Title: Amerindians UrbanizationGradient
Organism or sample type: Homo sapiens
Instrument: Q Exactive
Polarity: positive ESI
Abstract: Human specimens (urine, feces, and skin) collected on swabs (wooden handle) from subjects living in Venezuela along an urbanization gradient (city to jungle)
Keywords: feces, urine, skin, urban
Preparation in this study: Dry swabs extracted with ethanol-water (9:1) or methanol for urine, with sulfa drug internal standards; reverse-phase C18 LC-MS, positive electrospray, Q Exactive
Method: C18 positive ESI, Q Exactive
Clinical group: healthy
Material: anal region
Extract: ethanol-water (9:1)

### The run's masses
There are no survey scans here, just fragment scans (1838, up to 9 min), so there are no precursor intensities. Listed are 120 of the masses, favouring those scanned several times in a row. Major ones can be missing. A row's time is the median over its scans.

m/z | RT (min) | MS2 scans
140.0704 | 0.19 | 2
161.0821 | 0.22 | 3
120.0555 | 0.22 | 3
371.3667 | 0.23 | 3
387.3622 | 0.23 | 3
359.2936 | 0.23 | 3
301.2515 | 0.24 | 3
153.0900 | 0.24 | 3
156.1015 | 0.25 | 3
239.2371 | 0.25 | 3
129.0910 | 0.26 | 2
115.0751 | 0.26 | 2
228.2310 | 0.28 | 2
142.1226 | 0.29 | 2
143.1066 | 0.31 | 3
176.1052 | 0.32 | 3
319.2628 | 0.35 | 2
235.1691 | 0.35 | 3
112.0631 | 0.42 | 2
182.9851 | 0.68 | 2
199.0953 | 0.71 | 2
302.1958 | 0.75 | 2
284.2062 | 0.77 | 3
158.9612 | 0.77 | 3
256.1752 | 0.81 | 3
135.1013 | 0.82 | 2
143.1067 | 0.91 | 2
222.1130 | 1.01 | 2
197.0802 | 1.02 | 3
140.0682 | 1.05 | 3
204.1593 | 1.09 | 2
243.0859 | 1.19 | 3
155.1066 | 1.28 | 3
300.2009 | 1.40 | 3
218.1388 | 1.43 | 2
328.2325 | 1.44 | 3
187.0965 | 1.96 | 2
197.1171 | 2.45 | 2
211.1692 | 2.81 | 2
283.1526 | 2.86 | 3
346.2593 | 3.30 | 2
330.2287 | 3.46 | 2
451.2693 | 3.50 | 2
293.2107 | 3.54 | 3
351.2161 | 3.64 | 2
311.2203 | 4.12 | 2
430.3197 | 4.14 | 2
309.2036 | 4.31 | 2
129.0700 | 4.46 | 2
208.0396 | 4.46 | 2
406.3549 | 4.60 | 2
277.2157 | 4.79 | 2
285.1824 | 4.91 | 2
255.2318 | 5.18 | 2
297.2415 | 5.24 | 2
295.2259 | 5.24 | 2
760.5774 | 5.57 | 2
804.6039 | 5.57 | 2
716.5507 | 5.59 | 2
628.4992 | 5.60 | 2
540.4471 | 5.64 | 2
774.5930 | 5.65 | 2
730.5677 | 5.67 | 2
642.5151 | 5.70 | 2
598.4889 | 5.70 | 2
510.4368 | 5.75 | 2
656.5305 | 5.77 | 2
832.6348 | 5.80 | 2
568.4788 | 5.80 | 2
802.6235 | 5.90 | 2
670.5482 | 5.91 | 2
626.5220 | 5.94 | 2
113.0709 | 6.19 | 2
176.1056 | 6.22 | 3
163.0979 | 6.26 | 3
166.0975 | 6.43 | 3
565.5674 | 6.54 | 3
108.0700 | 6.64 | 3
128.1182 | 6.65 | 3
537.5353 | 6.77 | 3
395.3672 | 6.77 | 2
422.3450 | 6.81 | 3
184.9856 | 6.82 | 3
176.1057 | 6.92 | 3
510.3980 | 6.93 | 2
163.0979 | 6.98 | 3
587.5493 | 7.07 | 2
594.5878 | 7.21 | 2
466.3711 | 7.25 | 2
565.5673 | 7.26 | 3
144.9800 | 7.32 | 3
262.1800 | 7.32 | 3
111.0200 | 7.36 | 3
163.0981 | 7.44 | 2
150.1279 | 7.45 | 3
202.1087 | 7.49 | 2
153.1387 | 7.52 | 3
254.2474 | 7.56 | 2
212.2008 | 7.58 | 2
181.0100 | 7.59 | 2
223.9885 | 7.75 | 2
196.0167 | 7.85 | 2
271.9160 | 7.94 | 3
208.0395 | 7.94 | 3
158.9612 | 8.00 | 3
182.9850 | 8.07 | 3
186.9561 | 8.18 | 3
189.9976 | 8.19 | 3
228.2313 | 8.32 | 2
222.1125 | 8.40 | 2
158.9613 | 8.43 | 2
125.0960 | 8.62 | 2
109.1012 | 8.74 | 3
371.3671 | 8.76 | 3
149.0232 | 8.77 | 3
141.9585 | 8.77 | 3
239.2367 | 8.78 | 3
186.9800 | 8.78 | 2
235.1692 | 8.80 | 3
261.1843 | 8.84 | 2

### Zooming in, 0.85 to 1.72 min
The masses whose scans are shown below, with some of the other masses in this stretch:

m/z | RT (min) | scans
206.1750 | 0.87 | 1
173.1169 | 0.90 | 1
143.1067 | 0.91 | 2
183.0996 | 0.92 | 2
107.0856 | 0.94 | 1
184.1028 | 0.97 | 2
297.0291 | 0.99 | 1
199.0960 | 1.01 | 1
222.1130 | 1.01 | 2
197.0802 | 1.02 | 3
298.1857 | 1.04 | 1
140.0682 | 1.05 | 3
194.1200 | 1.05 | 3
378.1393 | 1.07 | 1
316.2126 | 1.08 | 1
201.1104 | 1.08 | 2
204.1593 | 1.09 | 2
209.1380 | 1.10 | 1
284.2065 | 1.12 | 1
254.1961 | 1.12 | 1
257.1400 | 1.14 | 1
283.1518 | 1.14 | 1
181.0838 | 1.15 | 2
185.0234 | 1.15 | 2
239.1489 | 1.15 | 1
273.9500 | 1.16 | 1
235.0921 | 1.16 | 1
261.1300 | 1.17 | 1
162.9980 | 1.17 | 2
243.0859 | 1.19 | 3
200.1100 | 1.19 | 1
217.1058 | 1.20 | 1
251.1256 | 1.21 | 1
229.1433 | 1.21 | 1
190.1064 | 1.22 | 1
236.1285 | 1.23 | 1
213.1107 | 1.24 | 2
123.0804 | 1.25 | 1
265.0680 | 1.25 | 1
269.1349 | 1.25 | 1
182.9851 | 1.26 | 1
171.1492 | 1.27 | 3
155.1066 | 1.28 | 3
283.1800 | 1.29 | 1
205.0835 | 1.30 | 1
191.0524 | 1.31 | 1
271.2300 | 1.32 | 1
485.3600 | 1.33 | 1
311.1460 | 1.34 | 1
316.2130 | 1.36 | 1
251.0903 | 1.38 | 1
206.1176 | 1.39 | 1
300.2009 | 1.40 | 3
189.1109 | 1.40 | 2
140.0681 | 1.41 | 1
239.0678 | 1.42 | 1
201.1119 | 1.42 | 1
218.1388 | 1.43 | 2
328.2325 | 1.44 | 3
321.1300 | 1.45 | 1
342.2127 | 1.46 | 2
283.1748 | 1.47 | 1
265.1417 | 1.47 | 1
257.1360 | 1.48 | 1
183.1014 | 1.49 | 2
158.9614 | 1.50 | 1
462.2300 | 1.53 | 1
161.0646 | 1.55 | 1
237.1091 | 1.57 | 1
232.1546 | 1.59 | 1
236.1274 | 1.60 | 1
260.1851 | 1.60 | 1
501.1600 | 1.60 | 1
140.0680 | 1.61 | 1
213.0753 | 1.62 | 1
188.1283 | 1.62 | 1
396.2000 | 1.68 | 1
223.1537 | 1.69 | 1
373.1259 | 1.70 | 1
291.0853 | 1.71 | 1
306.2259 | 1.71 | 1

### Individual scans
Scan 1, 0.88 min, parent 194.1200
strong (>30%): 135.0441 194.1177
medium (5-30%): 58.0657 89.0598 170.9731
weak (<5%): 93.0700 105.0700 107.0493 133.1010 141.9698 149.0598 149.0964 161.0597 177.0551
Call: Ion C11H16NO2+, likely [M+H]+ of C11H15NO2; structure open.
Possible structures for C11H15NO2 [M+H]+ (probability): Butyl 4-aminobenzoate, CCCCOC(=O)c1ccc(N)cc1: 0.20 | pentyl pyridine-4-carboxylate, CCCCCOC(=O)c1ccncc1: 0.04 | not listed: 0.76
Fragment ions: 58.0657 C3H8N+ loss of C8H8O2 | 93.0700 C7H9+ loss of C4H7NO2 | 105.0700 C8H9+ loss of C3H7NO2 | 107.0493 C7H7O+ loss of C4H9NO | 133.1010 C10H13+ loss of CH3NO2 | 135.0441 C8H7O2+ loss of C3H9N | 149.0598 C9H9O2+ loss of C2H7N | 149.0964 C10H13O+ loss of CH3NO | 194.1177 C11H16NO2+ precursor

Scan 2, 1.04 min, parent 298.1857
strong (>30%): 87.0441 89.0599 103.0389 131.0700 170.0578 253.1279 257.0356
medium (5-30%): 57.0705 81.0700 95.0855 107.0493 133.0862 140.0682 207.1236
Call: Ion C12H28NO7+, likely [M+NH4]+ of C12H24O7; structure open.
Fragment ions: 57.0705 C4H9+ | 81.0700 C6H9+ | 87.0441 C4H7O2+ | 89.0599 C4H9O2+ | 95.0855 C7H11+ | 103.0389 C4H7O3+ | 107.0493 C7H7O+ | 131.0700 C6H11O3+ | 133.0862 C6H13O3+ loss of C6H15NO4 | 207.1236 C9H19O5+ loss of C3H9NO2 | 253.1279 C10H21O7+ loss of C2H7N

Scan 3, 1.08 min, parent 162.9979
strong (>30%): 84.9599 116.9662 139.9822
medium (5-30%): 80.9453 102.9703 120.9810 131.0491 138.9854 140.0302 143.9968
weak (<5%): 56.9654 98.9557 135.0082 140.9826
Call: Reads as inorganic or metal-containing ion. A better scan would help confirm this.

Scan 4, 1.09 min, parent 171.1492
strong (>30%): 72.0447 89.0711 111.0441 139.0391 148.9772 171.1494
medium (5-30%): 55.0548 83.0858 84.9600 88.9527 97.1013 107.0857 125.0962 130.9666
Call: Ion formula C9H19N2O+; adduct and structure open.

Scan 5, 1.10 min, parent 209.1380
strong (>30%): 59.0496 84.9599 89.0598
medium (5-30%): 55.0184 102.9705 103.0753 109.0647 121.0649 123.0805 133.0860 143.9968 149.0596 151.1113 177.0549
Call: [M+H]+ of C9H20O5; a weak lead is COCCOCCOCCOCCO or something close to it.
Possible structures for C9H20O5 [M+H]+ (probability): COCCOCCOCCOCCO: 0.42 | not listed: 0.58
Fragment ions: 55.0184 C3H3O+ | 59.0496 C3H7O+ loss of C6H14O4 | 89.0598 C4H9O2+ loss of C5H12O3 | 103.0753 C5H11O2+ loss of C4H10O3 | 109.0647 C7H9O+ | 121.0649 C8H9O+ | 123.0805 C8H11O+ | 133.0860 C6H13O3+ loss of C3H8O2

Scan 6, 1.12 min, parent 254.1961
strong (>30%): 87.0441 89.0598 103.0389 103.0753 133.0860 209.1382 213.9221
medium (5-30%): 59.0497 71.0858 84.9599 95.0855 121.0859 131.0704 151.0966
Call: Ion C11H28NO5+, likely [M+NH4]+ of C11H24O5; structure open. Likely class: Organooxygen compounds.
Possible structures for C11H24O5 [M+NH4]+ (probability): 2-[2-[2-(1-ethoxypropan-2-yloxy)ethoxy]ethoxy]ethanol, CCOCC(C)OCCOCCOCCO: 0.15 | CCOC(C)COCCOCCOCCO (in silico): 0.07 | not listed: 0.78
Fragment ions: 59.0497 C3H7O+ | 71.0858 C5H11+ | 87.0441 C4H7O2+ | 89.0598 C4H9O2+ | 95.0855 C7H11+ | 103.0389 C4H7O3+ | 103.0753 C5H11O2+ | 121.0859 C5H13O3+ loss of C6H15NO2 | 131.0704 C6H11O3+ | 133.0860 C6H13O3+ | 151.0966 C6H15O4+ loss of C5H13NO | 209.1382 C9H21O5+ loss of C2H7N

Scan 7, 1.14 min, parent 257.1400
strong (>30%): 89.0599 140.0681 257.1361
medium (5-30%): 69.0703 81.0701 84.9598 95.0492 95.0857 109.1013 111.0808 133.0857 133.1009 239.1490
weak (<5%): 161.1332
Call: Small ions: 133.1009 C10H13+, 111.0808 C7H11O+, 109.1013 C8H13+, 95.0857 C7H11+, 89.0599 C4H9O2+, 81.0701 C6H9+, 69.0703 C5H9+.

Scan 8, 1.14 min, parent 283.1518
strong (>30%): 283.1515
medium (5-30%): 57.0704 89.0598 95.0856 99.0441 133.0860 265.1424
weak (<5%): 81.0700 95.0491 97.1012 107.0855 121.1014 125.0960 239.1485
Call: Neutral losses: H2O to 265.1424. Small ions: 121.1014 C9H13+, 107.0855 C8H11+, 99.0441 C5H7O2+, 97.1012 C7H13+, 95.0856 C7H11+, 89.0598 C4H9O2+, 81.0700 C6H9+, 57.0704 C4H9+. Ranked ion formulas (unconfirmed): C13H24NaO5+ 0.33.

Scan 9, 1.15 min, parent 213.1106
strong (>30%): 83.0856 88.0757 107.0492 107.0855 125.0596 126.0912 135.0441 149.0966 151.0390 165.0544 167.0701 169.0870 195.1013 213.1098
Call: Neutral losses: H2O to 195.1013, C2H6O to 167.0701. Small ions: 107.0855 C8H11+, 107.0492 C7H7O+, 88.0757 C4H10NO+, 83.0856 C6H11+.

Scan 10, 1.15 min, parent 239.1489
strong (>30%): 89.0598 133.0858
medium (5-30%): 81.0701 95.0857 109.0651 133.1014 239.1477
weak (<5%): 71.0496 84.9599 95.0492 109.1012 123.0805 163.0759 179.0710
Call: Likely pentaethylene glycol, OCCOCCOCCOCCOCCO (C10H22O6, [M+H]+).
Possible structures for C10H22O6 [M+H]+ (probability): pentaethylene glycol, OCCOCCOCCOCCOCCO: 0.84 | not listed: 0.16
Fragment ions: 81.0701 C6H9+ | 89.0598 C4H9O2+ (piece *CCOCCO) | 95.0857 C7H11+ | 109.0651 C7H9O+ | 133.0858 C6H13O3+ (piece *CCOCCOCCO) | 239.1477 C10H23O6+ precursor

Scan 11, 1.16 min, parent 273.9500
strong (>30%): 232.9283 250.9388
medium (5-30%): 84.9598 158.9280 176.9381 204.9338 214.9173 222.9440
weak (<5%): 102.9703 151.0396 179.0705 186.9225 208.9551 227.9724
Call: Reads as inorganic or metal-containing ion.

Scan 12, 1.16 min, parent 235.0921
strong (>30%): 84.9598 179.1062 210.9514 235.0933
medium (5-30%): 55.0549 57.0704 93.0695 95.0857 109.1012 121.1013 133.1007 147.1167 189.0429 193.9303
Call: Small ions: 133.1007 C10H13+, 95.0857 C7H11+, 93.0695 C7H9+, 57.0704 C4H9+, 55.0549 C4H7+.

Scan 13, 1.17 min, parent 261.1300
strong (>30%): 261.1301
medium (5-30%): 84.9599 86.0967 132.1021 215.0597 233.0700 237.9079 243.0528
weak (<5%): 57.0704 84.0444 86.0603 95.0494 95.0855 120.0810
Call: Appears at about the same time as scan 10, and together they fit one molecule, C10H22O6, as [M+H]+ there and [M+Na]+ here. From this scan alone: Small ions: 95.0855 C7H11+, 95.0494 C6H7O+, 57.0704 C4H9+.

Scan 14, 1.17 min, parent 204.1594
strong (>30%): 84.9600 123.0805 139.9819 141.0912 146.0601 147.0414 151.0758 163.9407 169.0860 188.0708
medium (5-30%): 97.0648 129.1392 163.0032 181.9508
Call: Best ion formula, uncertain: C10H22NO3+. Much of the strong signal is not assigned to this ion.

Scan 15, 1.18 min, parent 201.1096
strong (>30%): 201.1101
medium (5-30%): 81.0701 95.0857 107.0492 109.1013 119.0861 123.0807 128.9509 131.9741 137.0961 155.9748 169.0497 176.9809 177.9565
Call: Unknown.

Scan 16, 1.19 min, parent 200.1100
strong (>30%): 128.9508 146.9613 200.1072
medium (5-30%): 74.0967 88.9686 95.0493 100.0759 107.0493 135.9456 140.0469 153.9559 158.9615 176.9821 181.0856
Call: Small ions: 100.0759 C5H10NO+, 95.0493 C6H7O+, 74.0967 C4H12N+.

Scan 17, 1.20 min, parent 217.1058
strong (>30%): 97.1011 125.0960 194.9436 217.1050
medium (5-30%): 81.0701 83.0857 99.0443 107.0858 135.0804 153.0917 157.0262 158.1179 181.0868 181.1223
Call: Small ions: 153.0917 C9H13O2+, 107.0858 C8H11+, 99.0443 C5H7O2+, 97.1011 C7H13+, 83.0857 C6H11+, 81.0701 C6H9+.

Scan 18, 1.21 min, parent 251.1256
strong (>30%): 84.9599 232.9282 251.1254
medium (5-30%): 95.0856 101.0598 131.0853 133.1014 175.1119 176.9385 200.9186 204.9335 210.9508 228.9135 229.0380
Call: Ion formula C12H20NaO4+; adduct and structure open. This ion alone may not settle the call.

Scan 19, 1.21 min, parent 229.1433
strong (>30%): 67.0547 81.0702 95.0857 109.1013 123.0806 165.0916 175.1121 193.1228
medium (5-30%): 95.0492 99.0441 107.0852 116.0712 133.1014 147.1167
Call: Neutral losses: 2 H2O to 193.1228, 3 H2O to 175.1121. Small ions: 123.0806 C8H11O+, 109.1013 C8H13+, 107.0852 C8H11+, 99.0441 C5H7O2+, 95.0857 C7H11+, 95.0492 C6H7O+, 81.0702 C6H9+, 67.0547 C5H7+.

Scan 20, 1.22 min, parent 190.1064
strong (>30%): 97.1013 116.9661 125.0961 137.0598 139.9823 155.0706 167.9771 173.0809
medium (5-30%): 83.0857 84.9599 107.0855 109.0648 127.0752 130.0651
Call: Ion C8H16NO4+, likely [M+NH4]+ of C8H12O4; structure open.
Fragment ions: 83.0857 C6H11+ loss of C2H5NO4 | 97.1013 C7H13+ loss of CH3NO4 | 109.0648 C7H9O+ | 127.0752 C7H11O2+ loss of CH5NO2 | 137.0598 C8H9O2+ loss of 2 H2O + NH3 | 155.0706 C8H11O3+ loss of H2O + NH3 | 173.0809 C8H13O4+ loss of NH3

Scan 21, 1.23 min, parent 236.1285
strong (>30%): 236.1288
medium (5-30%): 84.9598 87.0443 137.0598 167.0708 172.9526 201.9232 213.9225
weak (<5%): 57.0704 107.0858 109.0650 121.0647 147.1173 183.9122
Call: Best ion formula, uncertain: C13H18NO3+.
Fragment ions: 57.0704 C4H9+ loss of C9H9NO3 | 87.0443 C4H7O2+ loss of C9H11NO | 107.0858 C8H11+ loss of C5H7NO3 | 109.0650 C7H9O+ loss of C6H9NO2 | 121.0647 C8H9O+ loss of C5H9NO2 | 137.0598 C8H9O2+ loss of C5H9NO | 147.1173 C11H15+ loss of C2H3NO3 | 167.0708 C9H11O3+ loss of C4H7N | 236.1288 C13H18NO3+ precursor

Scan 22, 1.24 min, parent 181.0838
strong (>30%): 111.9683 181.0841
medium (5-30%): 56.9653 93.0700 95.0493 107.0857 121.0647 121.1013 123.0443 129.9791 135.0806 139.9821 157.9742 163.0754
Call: Best ion formula, uncertain: C8H14NaO3+. The call may need more than this one scan.

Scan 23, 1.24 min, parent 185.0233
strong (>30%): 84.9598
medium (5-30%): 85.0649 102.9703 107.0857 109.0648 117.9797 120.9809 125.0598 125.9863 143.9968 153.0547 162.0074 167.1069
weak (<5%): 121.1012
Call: Probably not a sample metabolite as such: calcium adduct ion, CaC6H8N3Na+.

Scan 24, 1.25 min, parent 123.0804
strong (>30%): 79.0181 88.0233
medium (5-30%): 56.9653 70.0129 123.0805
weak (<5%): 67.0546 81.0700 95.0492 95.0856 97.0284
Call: Ion C8H11O+, likely [M+H]+ of C8H10O; structure open. Much of the strong signal is not assigned to this ion.

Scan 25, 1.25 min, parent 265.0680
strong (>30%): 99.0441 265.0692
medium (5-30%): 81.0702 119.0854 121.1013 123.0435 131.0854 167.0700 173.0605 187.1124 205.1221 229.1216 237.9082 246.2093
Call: [M+Na]+ of C11H14O6; a weak lead is 2,3-dihydroxy-1-(4-hydroxy-3,5-dimethoxyphenyl)propan-1-one, COc1cc(C(=O)C(O)CO)cc(OC)c1O or something close to it. This ion alone may not settle the call.
Fragment ions: 81.0702 C6H9+ loss of C5H5NaO6 | 99.0441 C5H7O2+ loss of C6H7NaO4 | 119.0854 C9H11+ loss of C2H3NaO6 | 123.0435 C7H7O2+ loss of C4H7NaO4 | 167.0700 C9H11O3+ loss of C2H3NaO3 | 173.0605 C11H9O2+ | 265.0692 C11H14NaO6+ precursor

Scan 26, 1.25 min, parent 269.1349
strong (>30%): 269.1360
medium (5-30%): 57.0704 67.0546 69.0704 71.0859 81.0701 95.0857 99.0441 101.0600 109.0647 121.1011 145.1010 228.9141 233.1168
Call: Best ion formula, uncertain: C12H22NaO5+. The call may need more than this one scan.
Fragment ions: 57.0704 C4H9+ | 67.0546 C5H7+ | 69.0704 C5H9+ | 71.0859 C5H11+ loss of C7H11NaO5 | 81.0701 C6H9+ loss of C6H13NaO5 | 95.0857 C7H11+ loss of C5H11NaO5 | 99.0441 C5H7O2+ loss of C7H15NaO3 | 101.0600 C5H9O2+ loss of C7H13NaO3 | 109.0647 C7H9O+ | 121.1011 C9H13+ | 145.1010 C11H13+ | 269.1360 C12H22NaO5+ precursor

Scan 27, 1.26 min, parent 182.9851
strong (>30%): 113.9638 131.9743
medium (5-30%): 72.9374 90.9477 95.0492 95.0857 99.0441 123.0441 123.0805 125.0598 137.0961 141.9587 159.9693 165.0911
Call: Probably not a sample metabolite as such: iron adduct ion, FeC5H7N2O2+. A better scan would help confirm this.

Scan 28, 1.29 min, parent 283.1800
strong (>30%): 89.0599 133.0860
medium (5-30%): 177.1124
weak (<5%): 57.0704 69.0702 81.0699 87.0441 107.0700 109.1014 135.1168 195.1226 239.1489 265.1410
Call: Small ions: 133.0860 C6H13O3+, 89.0599 C4H9O2+.

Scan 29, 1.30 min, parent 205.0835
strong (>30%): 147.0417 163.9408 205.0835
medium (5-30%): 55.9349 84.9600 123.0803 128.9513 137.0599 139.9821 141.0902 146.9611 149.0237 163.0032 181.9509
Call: Best ion formula, uncertain: C10H14NaO3+.
Fragment ions: 123.0803 C8H11O+ loss of C2H3NaO2 | 137.0599 C8H9O2+ loss of C2H5NaO | 141.0902 C8H13O2+ loss of C2HNaO | 147.0417 C7H8NaO2+ loss of C3H6O | 205.0835 C10H14NaO3+ precursor

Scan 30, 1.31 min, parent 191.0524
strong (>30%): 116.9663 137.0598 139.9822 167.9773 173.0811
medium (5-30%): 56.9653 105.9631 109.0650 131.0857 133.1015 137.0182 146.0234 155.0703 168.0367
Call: Small ions: 131.0857 C10H11+.

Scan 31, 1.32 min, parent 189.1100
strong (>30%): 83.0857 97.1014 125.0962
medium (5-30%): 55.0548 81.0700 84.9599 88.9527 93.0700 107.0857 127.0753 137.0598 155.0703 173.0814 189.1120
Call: Ion C9H17O4+, likely [M+H]+ of C9H16O4; structure open.
Fragment ions: 55.0548 C4H7+ loss of C5H10O4 | 81.0700 C6H9+ loss of C3H8O4 | 83.0857 C6H11+ loss of C3H6O4 | 93.0700 C7H9+ | 97.1014 C7H13+ loss of C2H4O4 | 107.0857 C8H11+ | 125.0962 C8H13O+ loss of CH2O2 + H2O | 127.0753 C7H11O2+ loss of C2H6O2 | 137.0598 C8H9O2+ | 155.0703 C8H11O3+ | 173.0814 C8H13O4+ loss of CH4 | 189.1120 C9H17O4+ precursor

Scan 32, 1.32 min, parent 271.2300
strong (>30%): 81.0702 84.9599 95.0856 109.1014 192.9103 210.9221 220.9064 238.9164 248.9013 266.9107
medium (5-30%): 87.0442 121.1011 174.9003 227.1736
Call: Unassigned.

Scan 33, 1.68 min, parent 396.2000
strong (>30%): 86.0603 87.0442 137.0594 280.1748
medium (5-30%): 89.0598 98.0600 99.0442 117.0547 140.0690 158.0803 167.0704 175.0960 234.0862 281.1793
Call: Small ions: 117.0547 C5H9O3+, 99.0442 C5H7O2+, 89.0598 C4H9O2+, 87.0442 C4H7O2+, 86.0603 C4H8NO+.

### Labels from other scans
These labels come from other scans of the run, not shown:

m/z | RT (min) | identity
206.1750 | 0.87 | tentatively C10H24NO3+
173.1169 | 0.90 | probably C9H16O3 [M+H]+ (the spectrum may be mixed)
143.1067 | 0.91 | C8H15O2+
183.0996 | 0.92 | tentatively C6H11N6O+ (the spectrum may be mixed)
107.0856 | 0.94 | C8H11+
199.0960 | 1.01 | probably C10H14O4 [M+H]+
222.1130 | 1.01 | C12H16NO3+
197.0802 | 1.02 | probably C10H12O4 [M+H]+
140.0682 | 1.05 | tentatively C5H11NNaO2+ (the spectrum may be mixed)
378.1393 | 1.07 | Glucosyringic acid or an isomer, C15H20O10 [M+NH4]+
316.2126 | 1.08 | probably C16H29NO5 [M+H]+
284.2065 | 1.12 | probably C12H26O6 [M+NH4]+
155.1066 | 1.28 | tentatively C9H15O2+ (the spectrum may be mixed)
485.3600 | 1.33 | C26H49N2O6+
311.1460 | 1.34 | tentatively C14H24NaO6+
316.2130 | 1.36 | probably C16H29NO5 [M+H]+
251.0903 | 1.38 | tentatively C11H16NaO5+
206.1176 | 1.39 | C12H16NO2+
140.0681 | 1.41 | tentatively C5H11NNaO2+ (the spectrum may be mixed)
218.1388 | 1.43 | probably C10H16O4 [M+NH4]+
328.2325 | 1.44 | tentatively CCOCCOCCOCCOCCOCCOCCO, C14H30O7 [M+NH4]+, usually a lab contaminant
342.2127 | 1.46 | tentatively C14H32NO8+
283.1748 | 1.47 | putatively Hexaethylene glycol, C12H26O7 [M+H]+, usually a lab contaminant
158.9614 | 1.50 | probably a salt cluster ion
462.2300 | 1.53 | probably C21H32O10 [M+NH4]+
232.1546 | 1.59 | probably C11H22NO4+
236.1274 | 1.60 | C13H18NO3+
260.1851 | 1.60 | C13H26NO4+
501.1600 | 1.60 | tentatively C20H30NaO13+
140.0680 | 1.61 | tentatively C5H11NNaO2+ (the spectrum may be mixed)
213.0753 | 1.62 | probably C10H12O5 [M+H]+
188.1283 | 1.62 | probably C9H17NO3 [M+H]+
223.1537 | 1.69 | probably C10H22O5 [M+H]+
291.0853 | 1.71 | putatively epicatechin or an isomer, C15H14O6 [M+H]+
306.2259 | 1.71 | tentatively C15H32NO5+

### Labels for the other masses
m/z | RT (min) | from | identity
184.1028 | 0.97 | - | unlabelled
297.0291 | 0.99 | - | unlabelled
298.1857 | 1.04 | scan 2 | probably C12H24O7 [M+NH4]+
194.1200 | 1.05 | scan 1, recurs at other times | probably C11H15NO2 [M+H]+ (perhaps background, or a peak's tail)
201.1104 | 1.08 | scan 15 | unlabelled
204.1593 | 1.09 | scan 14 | tentatively C10H22NO3+ (the spectrum may be mixed)
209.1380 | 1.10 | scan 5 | tentatively COCCOCCOCCOCCO or an isomer, C9H20O5 [M+H]+, usually a lab contaminant
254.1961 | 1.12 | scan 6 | probably C11H24O5 [M+NH4]+
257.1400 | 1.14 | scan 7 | unlabelled
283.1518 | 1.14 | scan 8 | unlabelled
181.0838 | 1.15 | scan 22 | tentatively C8H14NaO3+
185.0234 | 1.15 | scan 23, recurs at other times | probably a calcium adduct ion (perhaps background, or a peak's tail)
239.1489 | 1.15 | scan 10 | likely pentaethylene glycol, C10H22O6 [M+H]+, usually a lab contaminant
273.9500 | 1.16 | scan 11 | probably an inorganic or metal-containing ion
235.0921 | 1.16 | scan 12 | unlabelled
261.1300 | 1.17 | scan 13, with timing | probably [M+Na]+ of the molecule that gives 239.1489 (likely pentaethylene glycol), usually a lab contaminant
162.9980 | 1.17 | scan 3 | probably an inorganic or metal-containing ion
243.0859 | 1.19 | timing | probably [M+H]+ of the molecule that gives 265.0680 (C11H14O6)
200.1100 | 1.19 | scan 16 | unlabelled
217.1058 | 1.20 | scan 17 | unlabelled
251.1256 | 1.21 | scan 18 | probably C12H20NaO4+
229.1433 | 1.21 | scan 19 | unlabelled
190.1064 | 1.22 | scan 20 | probably C8H12O4 [M+NH4]+
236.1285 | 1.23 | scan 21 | tentatively C13H18NO3+
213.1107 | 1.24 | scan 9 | unlabelled
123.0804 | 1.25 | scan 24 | probably C8H10O [M+H]+ (the spectrum may be mixed)
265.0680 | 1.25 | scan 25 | tentatively 2,3-dihydroxy-1-(4-hydroxy-3,5-dimethoxyphenyl)propan-1-one or an isomer, C11H14O6 [M+Na]+
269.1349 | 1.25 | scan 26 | tentatively C12H22NaO5+
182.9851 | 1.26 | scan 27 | probably an iron adduct ion
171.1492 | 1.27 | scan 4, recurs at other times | probably C9H19N2O+ (perhaps background, or a peak's tail)
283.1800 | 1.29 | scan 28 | unlabelled
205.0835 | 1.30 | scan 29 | tentatively C10H14NaO3+
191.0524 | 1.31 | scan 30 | unlabelled
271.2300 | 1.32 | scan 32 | unlabelled
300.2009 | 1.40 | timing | probably [M+NH4]+ of the molecule that gives 283.1748 (putatively Hexaethylene glycol), usually a lab contaminant
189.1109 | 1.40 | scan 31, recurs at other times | probably C9H16O4 [M+H]+ (perhaps background, or a peak's tail)
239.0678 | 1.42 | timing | probably [M+K]+ of the molecule that gives 218.1388 (C10H16O4)
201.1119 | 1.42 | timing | probably [M+H]+ of the molecule that gives 218.1388 (C10H16O4)
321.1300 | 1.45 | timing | probably [M+K]+ of the molecule that gives 283.1748 (putatively Hexaethylene glycol), usually a lab contaminant
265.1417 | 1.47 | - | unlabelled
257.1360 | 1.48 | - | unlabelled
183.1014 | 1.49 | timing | probably [M+H-H2O]+ of the molecule that gives 218.1388 (C10H16O4)
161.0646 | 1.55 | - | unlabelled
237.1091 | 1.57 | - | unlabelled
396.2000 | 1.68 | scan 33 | unlabelled
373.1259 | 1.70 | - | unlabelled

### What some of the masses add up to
- At 1.15 min, 2 masses probably come from one molecule, likely pentaethylene glycol (C10H22O6), usually a lab contaminant: 239.1489 [M+H]+ and 261.1300 [M+Na]+.
- At 1.25 min, 2 masses probably come from one molecule, tentatively 2,3-dihydroxy-1-(4-hydroxy-3,5-dimethoxyphenyl)propan-1-one or an isomer (C11H14O6): 265.0680 [M+Na]+ and 243.0859 [M+H]+.
- At 1.43 min, 4 masses probably come from one molecule, C10H16O4: 218.1388 [M+NH4]+, 201.1119 [M+H]+, 239.0678 [M+K]+ and 183.1014 [M+H-H2O]+.
- At 1.47 min, 3 masses probably come from one molecule, putatively Hexaethylene glycol (C12H26O7), usually a lab contaminant: 283.1748 [M+H]+, 300.2009 [M+NH4]+ and 321.1300 [M+K]+.